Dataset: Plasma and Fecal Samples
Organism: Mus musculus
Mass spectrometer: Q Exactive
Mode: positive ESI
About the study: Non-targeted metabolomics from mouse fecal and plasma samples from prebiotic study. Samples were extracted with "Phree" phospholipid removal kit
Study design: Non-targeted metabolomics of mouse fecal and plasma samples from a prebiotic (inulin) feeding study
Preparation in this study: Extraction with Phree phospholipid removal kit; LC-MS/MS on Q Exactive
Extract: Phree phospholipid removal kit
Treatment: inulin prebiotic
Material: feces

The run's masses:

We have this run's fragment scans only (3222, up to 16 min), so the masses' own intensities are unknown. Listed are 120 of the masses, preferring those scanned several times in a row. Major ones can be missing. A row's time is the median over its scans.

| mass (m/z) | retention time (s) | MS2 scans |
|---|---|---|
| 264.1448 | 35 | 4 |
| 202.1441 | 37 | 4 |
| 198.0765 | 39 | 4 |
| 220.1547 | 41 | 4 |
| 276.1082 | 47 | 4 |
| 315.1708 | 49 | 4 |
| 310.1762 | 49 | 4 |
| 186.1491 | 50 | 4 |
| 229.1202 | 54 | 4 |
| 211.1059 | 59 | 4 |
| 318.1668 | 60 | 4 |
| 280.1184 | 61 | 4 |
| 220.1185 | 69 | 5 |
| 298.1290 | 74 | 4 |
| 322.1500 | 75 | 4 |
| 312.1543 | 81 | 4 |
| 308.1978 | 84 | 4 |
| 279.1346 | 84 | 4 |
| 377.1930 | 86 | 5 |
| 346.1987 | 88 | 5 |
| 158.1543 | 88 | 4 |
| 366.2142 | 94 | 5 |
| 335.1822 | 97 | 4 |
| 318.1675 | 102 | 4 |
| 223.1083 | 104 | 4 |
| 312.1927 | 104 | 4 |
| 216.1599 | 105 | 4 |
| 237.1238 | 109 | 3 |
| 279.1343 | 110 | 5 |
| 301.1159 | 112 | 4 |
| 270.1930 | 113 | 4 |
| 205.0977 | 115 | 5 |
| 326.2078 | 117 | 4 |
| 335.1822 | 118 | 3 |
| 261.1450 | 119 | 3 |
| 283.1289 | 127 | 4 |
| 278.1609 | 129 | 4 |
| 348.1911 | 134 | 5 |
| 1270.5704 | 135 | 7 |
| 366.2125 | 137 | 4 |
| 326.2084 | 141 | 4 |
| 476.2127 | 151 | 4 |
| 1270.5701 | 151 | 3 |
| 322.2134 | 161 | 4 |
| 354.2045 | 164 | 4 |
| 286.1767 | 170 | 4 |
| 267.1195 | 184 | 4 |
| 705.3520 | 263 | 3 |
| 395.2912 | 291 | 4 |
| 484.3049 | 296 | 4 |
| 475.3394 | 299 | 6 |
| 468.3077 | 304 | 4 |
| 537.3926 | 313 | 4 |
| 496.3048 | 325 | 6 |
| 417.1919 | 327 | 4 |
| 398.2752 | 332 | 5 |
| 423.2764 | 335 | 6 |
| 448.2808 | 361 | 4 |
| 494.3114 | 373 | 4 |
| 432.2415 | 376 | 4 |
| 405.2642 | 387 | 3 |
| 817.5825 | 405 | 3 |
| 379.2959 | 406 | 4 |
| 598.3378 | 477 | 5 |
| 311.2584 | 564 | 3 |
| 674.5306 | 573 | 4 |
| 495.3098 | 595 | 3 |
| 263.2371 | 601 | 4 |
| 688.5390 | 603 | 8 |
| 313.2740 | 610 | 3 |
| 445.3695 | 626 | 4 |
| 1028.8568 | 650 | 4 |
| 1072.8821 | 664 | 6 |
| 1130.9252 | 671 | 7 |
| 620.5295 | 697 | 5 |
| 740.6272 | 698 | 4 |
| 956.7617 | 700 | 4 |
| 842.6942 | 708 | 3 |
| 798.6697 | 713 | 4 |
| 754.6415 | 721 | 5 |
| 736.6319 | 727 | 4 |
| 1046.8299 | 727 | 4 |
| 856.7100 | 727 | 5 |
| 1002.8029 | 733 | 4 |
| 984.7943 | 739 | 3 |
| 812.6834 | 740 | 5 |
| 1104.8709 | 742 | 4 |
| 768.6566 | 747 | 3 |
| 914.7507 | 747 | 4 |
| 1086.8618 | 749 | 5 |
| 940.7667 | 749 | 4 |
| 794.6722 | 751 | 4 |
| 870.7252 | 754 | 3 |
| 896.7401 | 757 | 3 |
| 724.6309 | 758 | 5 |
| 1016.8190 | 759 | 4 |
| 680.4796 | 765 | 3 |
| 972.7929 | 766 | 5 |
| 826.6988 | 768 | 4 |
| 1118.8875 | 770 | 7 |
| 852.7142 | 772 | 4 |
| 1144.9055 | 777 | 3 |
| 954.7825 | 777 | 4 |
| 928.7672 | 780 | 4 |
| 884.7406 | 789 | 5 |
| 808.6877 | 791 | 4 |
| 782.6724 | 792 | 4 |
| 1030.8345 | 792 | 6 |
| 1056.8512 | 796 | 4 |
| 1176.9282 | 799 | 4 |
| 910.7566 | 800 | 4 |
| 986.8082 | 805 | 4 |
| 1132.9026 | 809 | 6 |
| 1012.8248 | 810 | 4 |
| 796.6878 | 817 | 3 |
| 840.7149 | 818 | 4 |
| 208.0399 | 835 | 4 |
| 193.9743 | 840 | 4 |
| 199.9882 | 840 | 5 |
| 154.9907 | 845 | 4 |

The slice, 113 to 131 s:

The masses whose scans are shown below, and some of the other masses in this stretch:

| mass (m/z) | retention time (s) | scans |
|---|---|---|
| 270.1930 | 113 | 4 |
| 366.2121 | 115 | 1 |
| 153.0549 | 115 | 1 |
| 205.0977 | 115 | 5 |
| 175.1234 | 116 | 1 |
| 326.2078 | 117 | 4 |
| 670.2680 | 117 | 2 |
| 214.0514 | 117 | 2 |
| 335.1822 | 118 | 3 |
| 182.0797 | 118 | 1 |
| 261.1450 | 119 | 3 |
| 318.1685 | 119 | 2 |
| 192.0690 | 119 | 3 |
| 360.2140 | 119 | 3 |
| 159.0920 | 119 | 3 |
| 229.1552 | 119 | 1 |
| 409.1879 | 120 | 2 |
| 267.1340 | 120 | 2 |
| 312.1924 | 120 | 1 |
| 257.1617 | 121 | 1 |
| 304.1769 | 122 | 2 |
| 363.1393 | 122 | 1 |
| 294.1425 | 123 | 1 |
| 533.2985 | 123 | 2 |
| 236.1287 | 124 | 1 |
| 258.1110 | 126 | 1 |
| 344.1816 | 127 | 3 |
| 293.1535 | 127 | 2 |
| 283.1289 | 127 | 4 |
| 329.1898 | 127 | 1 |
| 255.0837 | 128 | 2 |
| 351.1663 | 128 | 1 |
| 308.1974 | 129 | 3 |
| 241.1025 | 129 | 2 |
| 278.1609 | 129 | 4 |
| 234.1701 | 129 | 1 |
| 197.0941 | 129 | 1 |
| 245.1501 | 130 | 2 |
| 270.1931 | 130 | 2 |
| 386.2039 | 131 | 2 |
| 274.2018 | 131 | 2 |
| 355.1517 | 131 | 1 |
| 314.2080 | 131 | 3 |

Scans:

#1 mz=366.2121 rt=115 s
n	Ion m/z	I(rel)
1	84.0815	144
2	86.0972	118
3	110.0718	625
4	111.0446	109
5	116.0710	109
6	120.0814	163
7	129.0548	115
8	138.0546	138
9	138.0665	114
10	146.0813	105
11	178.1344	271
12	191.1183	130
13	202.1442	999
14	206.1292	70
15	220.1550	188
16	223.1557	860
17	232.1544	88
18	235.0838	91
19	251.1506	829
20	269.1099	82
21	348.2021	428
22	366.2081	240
Level 4: C16H32NO8+.

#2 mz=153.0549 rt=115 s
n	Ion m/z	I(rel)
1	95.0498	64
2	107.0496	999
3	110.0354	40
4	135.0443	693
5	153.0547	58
Peaks explained: 135.0443 C8H7O2+, 107.0496 C7H7O+, 95.0498 C6H7O+. C8H9O3+; most likely C8H8O3 as [M+H]+. No structure assigned. (p = 0.86).
Ranked candidates for C8H8O3 [M+H]+: 2,4'-dihydroxyacetophenone, O=C(CO)c1ccc(O)cc1, p=0.13 | 2',4'-dihydroxyacetophenone, CC(=O)c1ccc(O)cc1O, p=0.04 | something else, p=0.83

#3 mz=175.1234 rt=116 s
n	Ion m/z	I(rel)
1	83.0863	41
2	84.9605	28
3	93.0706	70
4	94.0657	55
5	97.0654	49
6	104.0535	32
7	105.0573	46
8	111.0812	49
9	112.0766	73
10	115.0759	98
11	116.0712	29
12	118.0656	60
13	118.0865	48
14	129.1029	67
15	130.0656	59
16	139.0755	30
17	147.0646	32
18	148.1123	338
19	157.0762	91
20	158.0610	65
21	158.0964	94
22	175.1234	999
Precursor loses NH3 to 158.0964, HCN to 148.1123, C2H7N to 130.0656. Fragments: 158.0964 C11H12N+, 148.1123 C10H14N+, 93.0706 C7H9+. Best ion formula, uncertain: C11H15N2+. (p = 0.70)

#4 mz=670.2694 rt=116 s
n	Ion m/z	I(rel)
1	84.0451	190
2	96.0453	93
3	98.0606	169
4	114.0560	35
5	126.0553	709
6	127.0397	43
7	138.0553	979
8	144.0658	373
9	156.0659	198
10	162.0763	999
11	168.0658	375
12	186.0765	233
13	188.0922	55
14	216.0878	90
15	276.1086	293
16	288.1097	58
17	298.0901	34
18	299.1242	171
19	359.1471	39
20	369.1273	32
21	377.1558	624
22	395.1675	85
Fragments: 162.0763 C6H12NO4+, 138.0553 C7H8NO2+. Tentatively CC(=O)NC1C(O)OC(CO)C(OC2OC(COC(C)=O)C(OC3OC(COC(C)=O)C(O)C(O)C3N)C(O)C2NC(C)=O)C1O or a related isomer (C26H43N3O17, [M+H]+). (p = 0.51) Class: Organooxygen compounds.

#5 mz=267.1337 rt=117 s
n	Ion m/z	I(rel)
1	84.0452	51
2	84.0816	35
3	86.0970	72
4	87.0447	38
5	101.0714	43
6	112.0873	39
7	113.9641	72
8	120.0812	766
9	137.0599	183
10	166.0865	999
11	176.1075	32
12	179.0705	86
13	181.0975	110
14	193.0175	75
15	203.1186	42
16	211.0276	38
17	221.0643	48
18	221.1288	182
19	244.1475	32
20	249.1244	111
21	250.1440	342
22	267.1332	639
Precursor loses H2O to 249.1244, CH2O2 to 221.1288. Fragment formulas: 249.1244 C13H17N2O3+, 221.1288 C12H17N2O2+, 181.0975 C9H13N2O2+, 166.0865 C9H12NO2+, 137.0599 C8H9O2+, 120.0812 C8H10N+. [M+H]+ of C13H18N2O4; probably H-Thr-Phe-OH, CC(O)C(N)C(=O)NC(Cc1ccccc1)C(=O)O or a near isomer. (p = 0.81) Class: Carboxylic acids and derivatives.

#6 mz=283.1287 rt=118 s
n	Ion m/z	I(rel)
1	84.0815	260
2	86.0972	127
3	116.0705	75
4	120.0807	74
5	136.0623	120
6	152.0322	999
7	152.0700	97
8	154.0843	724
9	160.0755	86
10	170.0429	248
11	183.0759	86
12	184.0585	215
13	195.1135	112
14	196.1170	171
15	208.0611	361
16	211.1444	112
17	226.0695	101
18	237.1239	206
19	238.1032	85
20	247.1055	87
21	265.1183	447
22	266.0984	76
Precursor loses H2O to 265.1183, CH2O2 to 237.1239. Fragments with one fitting formula: 120.0807 C8H10N+, 116.0705 C5H10NO2+, 86.0972 C5H12N+, 84.0815 C5H10N+. Possible markers: 84.0815 (lysine or pipecolate immonium). Formula: undetermined. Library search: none.

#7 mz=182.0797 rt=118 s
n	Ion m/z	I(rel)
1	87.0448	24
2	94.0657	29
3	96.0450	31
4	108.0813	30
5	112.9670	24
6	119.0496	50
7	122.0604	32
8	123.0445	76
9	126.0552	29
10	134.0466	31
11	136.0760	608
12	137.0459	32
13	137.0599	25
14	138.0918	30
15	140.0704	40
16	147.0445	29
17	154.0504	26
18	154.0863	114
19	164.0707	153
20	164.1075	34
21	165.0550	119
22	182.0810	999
Fragments with one fitting formula: 136.0760 C8H10NO+, 123.0445 C7H7O2+, 122.0604 C7H8NO+. Possible markers: 136.0760 (tyrosine immonium). Formula: undetermined. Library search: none.

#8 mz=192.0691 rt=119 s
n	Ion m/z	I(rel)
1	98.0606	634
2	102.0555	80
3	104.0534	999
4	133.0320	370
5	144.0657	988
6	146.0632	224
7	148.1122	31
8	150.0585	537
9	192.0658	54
Peaks explained: 150.0585 C5H12NO2S+, 144.0657 C6H10NO3+, 104.0534 C4H10NS+, 98.0606 C5H8NO+. [M+H]+ of N-acetyl-dl-methionine (C7H13NO3S); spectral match. CSCCC(NC(C)=O)C(=O)O The spectrum does not separate it from CCCC(=O)NC(CS)C(=O)O. Class: Organic acids and derivatives > Carboxylic acids and derivatives.

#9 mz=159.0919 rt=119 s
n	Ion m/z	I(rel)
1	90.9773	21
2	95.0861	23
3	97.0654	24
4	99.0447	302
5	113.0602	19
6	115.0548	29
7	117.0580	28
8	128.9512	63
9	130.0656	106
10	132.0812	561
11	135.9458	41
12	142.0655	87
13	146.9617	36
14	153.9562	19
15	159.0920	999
Fragment formulas: 142.0655 C10H8N+, 132.0812 C9H10N+, 130.0656 C9H8N+. Ion formula C10H11N2+; adduct and structure open. (p = 1.00)

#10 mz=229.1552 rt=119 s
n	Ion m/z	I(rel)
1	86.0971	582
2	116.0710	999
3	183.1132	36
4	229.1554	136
Fragments: 116.0710 C5H10NO2+, 86.0971 C5H12N+. Tentatively H-Ile-Pro-OH, CCC(C)C(N)C(=O)N1CCCC1C(=O)O or a related isomer (C11H20N2O3, [M+H]+). (p = 0.51). Class: Carboxylic acids and derivatives.
Ranked candidates for C11H20N2O3 [M+H]+: H-Ile-Pro-OH, CCC(C)C(N)C(=O)N1CCCC1C(=O)O, p=0.18 | Leucylproline, CC(C)CC(N)C(=O)N1CCCC1C(=O)O, p=0.14 | something else, p=0.68

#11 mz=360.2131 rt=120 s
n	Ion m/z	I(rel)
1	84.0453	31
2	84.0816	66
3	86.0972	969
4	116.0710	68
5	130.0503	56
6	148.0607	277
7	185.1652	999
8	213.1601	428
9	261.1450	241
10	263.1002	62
Fragment formulas: 185.1652 C10H21N2O+, 86.0972 C5H12N+. C16H30N3O6+; most likely C16H29N3O6 as [M+H]+. No structure assigned. (p = 0.99). Class: Polypeptides.
Ranked candidates for C16H29N3O6 [M+H]+: Leu-Val-Glu, CC(C)CC(N)C(=O)NC(C(=O)NC(CCC(=O)O)C(=O)O)C(C)C, p=0.18 | Ile-Val-Glu, CCC(C)C(N)C(=O)NC(C(=O)NC(CCC(=O)O)C(=O)O)C(C)C, p=0.09 | Val-Leu-Glu, CC(C)CC(NC(=O)C(N)C(C)C)C(=O)NC(CCC(=O)O)C(=O)O, p=0.04 | something else, p=0.69

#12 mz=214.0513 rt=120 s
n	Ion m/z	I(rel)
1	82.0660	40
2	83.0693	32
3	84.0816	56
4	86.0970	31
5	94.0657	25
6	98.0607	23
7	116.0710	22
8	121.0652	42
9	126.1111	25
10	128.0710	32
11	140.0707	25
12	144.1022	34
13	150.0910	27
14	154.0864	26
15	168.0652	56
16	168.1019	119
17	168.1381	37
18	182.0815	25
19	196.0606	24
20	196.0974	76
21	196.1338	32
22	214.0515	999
Elutes with scan 8, and the two masses fit one molecule, C7H13NO3S, as [M+H]+ there and [M+Na]+ here. So this ion is probably C7H13NNaO3S+.

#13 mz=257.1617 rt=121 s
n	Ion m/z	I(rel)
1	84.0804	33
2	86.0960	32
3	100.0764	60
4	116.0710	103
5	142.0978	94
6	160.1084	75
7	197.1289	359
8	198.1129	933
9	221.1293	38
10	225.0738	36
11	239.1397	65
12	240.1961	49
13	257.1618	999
C11H21N4O3+; most likely C11H20N4O3 as [M+H]+. No structure assigned. (p = 0.84). Class: Carboxylic acids and derivatives. A better scan would help confirm this.
Ranked candidates for C11H20N4O3 [M+H]+: N=C(N)NCCCCC(=O)N1CCCC1C(=O)O (in silico), p=0.16 | something else, p=0.84

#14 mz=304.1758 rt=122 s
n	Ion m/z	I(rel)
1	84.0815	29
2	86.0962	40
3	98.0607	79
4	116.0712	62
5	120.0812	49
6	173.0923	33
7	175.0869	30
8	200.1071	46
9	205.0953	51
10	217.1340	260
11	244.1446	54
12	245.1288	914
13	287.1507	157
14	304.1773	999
Precursor loses NH3 to 287.1507. Assigned ions: 287.1507 C15H19N4O2+, 245.1288 C14H17N2O2+, 244.1446 C14H18N3O+, 217.1340 C13H17N2O+, 116.0712 C5H10NO2+, 98.0607 C5H8NO+. [M+H]+ of C15H21N5O2; probably N=C(N)NCCCC1NC(=O)C(Cc2ccccc2)NC1=O or a near isomer. (p = 0.74) Class: Carboxylic acids and derivatives.

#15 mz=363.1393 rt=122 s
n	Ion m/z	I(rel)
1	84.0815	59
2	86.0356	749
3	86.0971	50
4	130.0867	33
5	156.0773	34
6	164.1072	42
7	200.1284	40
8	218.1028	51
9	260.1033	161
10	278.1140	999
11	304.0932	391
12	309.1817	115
Fragments with one fitting formula: 86.0971 C5H12N+, 84.0815 C5H10N+. Formula: undetermined. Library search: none.

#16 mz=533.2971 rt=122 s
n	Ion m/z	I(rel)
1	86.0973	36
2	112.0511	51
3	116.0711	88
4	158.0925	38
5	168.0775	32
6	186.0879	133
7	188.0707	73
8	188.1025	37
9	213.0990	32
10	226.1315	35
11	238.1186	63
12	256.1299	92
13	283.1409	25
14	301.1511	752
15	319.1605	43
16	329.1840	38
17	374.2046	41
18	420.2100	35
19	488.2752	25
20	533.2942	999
Fragments with one fitting formula: 158.0925 C6H12N3O2+, 116.0711 C5H10NO2+. Formula candidates: C27H41N4O7+, score 0.08. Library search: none.

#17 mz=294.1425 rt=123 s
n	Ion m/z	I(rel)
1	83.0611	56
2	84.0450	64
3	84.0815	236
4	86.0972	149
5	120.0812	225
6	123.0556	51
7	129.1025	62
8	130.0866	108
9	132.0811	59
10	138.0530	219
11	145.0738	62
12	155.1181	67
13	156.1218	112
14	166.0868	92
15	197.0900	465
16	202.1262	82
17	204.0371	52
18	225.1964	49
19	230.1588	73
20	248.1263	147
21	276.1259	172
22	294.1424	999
Fragment formulas: 197.0900 C7H14N2NaO3+, 84.0815 C5H10N+. Best ion formula, uncertain: C12H21N3NaO4+. (p = 0.80).
Ranked candidates for C12H21N3O4 [M+Na]+: Val-Gly-Pro, CC(C)C(N)C(=O)NCC(=O)N1CCCC1C(=O)O, p=0.14 | Gly-Val-Pro, CC(C)C(NC(=O)CN)C(=O)N1CCCC1C(=O)O, p=0.05 | CCC(N)C(=O)NC(C)C(=O)N1CCCC1C(=O)O (in silico), p=0.03 | something else, p=0.78

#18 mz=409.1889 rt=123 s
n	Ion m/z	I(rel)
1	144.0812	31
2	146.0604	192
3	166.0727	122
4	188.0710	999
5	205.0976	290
Peaks explained: 205.0976 C11H13N2O2+, 188.0710 C11H10NO2+. Ion formula C22H25N4O4+; adduct and structure open. (p = 0.99) Class: Indoles and derivatives.

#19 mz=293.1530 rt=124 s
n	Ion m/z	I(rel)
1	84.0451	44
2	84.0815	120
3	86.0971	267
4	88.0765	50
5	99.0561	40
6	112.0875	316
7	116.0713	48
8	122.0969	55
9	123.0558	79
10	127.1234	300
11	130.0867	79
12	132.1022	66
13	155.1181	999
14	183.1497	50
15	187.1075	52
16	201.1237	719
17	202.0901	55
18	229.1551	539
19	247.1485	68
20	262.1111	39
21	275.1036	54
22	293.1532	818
Formula candidates: C12H25N2O4S+, score 0.89. Top candidate: [M+H]+ of C12H24N2O4S. If C12H25N2O4S+: peaks explained: 229.1551 C11H21N2O3+, 201.1237 C9H17N2O3+, 155.1181 C8H15N2O+. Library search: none.

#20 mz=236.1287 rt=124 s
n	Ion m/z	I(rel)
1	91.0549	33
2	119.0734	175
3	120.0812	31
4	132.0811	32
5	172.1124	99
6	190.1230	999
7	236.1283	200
Fragment formulas: 190.1230 C12H16NO+, 172.1124 C12H14N+. C13H18NO3+; most likely C13H17NO3 as [M+H]+. No structure assigned. (p = 0.99). Class: Carboxylic acids and derivatives.
Ranked candidates for C13H17NO3 [M+H]+: CC(=O)C(C)NC(Cc1ccccc1)C(=O)O (in silico), p=0.19 | something else, p=0.81

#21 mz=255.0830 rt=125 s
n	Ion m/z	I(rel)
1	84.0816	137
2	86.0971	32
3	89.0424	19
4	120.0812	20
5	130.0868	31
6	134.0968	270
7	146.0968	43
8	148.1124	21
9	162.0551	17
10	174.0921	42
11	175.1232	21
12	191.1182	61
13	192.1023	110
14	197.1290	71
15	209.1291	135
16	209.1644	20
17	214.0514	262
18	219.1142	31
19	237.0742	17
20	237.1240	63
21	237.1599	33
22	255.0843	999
Formula: undetermined. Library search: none.

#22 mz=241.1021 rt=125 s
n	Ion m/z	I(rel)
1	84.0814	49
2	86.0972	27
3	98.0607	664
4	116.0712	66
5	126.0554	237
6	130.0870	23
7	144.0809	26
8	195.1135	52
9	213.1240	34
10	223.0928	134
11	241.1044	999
Precursor loses H2O to 223.0928. Fragments with one fitting formula: 126.0554 C6H8NO2+, 116.0712 C5H10NO2+, 98.0607 C5H8NO+, 84.0814 C5H10N+. Formula candidates: C7H17N2O7+, score 0.14. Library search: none.

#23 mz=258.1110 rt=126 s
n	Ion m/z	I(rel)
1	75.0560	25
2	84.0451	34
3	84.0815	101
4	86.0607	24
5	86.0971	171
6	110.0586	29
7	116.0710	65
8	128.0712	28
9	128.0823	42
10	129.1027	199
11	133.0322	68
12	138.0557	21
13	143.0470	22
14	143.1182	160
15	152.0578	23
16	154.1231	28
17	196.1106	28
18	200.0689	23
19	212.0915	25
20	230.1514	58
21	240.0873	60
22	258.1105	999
Elutes with scan 20, and together they fit one molecule, C13H17NO3, as [M+H]+ there and [M+Na]+ here. The ion is then C13H17NNaO3+.

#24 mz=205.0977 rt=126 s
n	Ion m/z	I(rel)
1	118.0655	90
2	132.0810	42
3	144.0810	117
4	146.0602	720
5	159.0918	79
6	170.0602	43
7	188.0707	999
The precursor loses H3N (ammonia) to 188.0707. [M+H]+ of Tryptophan (C11H12N2O2); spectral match. NC(Cc1c[nH]c2ccccc12)C(=O)O Could also be O=C(O)CNCc1c[nH]c2ccccc12. (Organoheterocyclic compounds / Indoles and derivatives)

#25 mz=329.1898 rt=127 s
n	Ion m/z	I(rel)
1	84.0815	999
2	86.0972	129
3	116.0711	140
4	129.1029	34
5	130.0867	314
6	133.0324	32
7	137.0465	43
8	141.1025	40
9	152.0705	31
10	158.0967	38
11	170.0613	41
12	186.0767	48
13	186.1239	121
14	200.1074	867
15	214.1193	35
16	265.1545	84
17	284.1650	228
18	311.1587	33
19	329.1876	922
Fragments with one fitting formula: 130.0867 C6H12NO2+, 116.0711 C5H10NO2+, 86.0972 C5H12N+, 84.0815 C5H10N+. Possible markers: 84.0815 (lysine or pipecolate immonium). Formula candidates: C16H29N2O3S+, score 0.41. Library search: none.

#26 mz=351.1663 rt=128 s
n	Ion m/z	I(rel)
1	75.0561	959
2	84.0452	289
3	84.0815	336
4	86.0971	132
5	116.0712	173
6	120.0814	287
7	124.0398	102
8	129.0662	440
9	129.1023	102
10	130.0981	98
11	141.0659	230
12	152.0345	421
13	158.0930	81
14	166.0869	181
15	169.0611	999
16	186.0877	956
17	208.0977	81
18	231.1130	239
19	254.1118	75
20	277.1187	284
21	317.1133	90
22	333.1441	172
Formula candidates: C16H23N4O5+, score 0.65. Top candidate: [M+H]+ of C16H22N4O5. If C16H23N4O5+: assigned product ions: 186.0877 C7H12N3O3+, 169.0611 C7H9N2O3+, 152.0345 C7H6NO3+, 129.0662 C5H9N2O2+, 84.0815 C5H10N+, 75.0561 C2H7N2O+. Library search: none.

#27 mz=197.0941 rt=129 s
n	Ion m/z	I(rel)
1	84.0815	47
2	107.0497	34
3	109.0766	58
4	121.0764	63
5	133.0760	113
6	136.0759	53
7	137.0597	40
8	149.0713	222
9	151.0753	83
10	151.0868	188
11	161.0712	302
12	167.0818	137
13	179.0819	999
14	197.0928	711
Assigned ions: 179.0819 C9H11N2O2+, 167.0818 C8H11N2O2+, 161.0712 C9H9N2O+, 151.0868 C8H11N2O+, 149.0713 C8H9N2O+, 133.0760 C8H9N2+. C9H13N2O3+; most likely C9H12N2O3 as [M+H]+. No structure assigned. (p = 0.90)

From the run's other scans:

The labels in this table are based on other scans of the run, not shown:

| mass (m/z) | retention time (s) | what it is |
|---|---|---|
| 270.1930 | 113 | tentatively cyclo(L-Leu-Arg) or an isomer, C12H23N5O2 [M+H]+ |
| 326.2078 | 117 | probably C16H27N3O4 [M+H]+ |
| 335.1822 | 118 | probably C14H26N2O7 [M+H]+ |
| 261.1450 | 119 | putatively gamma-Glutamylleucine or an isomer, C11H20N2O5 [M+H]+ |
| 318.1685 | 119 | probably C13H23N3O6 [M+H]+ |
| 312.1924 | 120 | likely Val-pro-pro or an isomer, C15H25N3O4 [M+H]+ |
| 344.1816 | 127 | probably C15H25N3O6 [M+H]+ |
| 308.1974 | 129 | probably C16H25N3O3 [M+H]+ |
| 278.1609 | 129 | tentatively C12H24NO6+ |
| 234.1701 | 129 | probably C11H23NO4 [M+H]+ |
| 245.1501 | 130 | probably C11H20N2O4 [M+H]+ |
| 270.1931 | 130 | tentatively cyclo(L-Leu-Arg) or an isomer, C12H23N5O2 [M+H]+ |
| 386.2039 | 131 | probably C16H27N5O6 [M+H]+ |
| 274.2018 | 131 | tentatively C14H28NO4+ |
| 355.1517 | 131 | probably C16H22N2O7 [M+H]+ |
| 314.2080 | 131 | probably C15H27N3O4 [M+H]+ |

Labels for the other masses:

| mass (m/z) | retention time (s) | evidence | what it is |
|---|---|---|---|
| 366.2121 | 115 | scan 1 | C16H32NO8+ |
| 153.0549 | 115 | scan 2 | probably C8H8O3 [M+H]+ |
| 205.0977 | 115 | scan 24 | putatively Tryptophan or an isomer, C11H12N2O2 [M+H]+ |
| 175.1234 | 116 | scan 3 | tentatively C11H15N2+ |
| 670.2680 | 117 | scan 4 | tentatively CC(=O)NC1C(O)OC(CO)C(OC2OC(COC(C)=O)C(OC3OC(COC(C)=O)C(O)C(O)C3N)C(O)C2NC(C)=O)C1O or an isomer, C26H43N3O17 [M+H]+ |
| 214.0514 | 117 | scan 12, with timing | probably [M+Na]+ of the molecule that gives 192.0690 (putatively N-acetyl-dl-methionine or an isomer) |
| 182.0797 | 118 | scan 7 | unknown |
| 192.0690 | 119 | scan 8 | putatively N-acetyl-dl-methionine or an isomer, C7H13NO3S [M+H]+ |
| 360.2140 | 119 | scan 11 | probably C16H29N3O6 [M+H]+ |
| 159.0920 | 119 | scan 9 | C10H11N2+ |
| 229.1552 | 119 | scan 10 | tentatively H-Ile-Pro-OH or an isomer, C11H20N2O3 [M+H]+ |
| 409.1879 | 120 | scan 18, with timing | probably [2M+H]+ of the molecule that gives 205.0977 (putatively Tryptophan or an isomer) |
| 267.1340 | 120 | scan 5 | likely H-Thr-Phe-OH or an isomer, C13H18N2O4 [M+H]+ |
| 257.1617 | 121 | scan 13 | probably C11H20N4O3 [M+H]+ |
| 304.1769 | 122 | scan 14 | likely N=C(N)NCCCC1NC(=O)C(Cc2ccccc2)NC1=O or an isomer, C15H21N5O2 [M+H]+ |
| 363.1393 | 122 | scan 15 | unknown |
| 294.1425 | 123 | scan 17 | tentatively C12H21N3NaO4+ |
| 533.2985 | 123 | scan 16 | unknown |
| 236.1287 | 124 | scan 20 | probably C13H17NO3 [M+H]+ |
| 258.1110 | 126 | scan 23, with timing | probably [M+Na]+ of the molecule that gives 236.1287 (C13H17NO3) |
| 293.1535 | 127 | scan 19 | unknown |
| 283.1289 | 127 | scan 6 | unknown |
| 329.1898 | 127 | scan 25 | unknown |
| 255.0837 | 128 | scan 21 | unknown |
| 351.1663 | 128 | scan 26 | unknown |
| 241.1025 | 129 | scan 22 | unknown |
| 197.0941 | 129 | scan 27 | probably C9H12N2O3 [M+H]+ |

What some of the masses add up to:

- At 115 s, 2 masses probably come from one molecule, putatively Tryptophan or an isomer (C11H12N2O2): 205.0977 [M+H]+ and 409.1879 [2M+H]+.
- At 119 s, 2 masses probably come from one molecule, putatively N-acetyl-dl-methionine or an isomer (C7H13NO3S): 192.0690 [M+H]+ and 214.0514 [M+Na]+.
- At 124 s, 2 masses probably come from one molecule, C13H17NO3: 236.1287 [M+H]+ and 258.1110 [M+Na]+.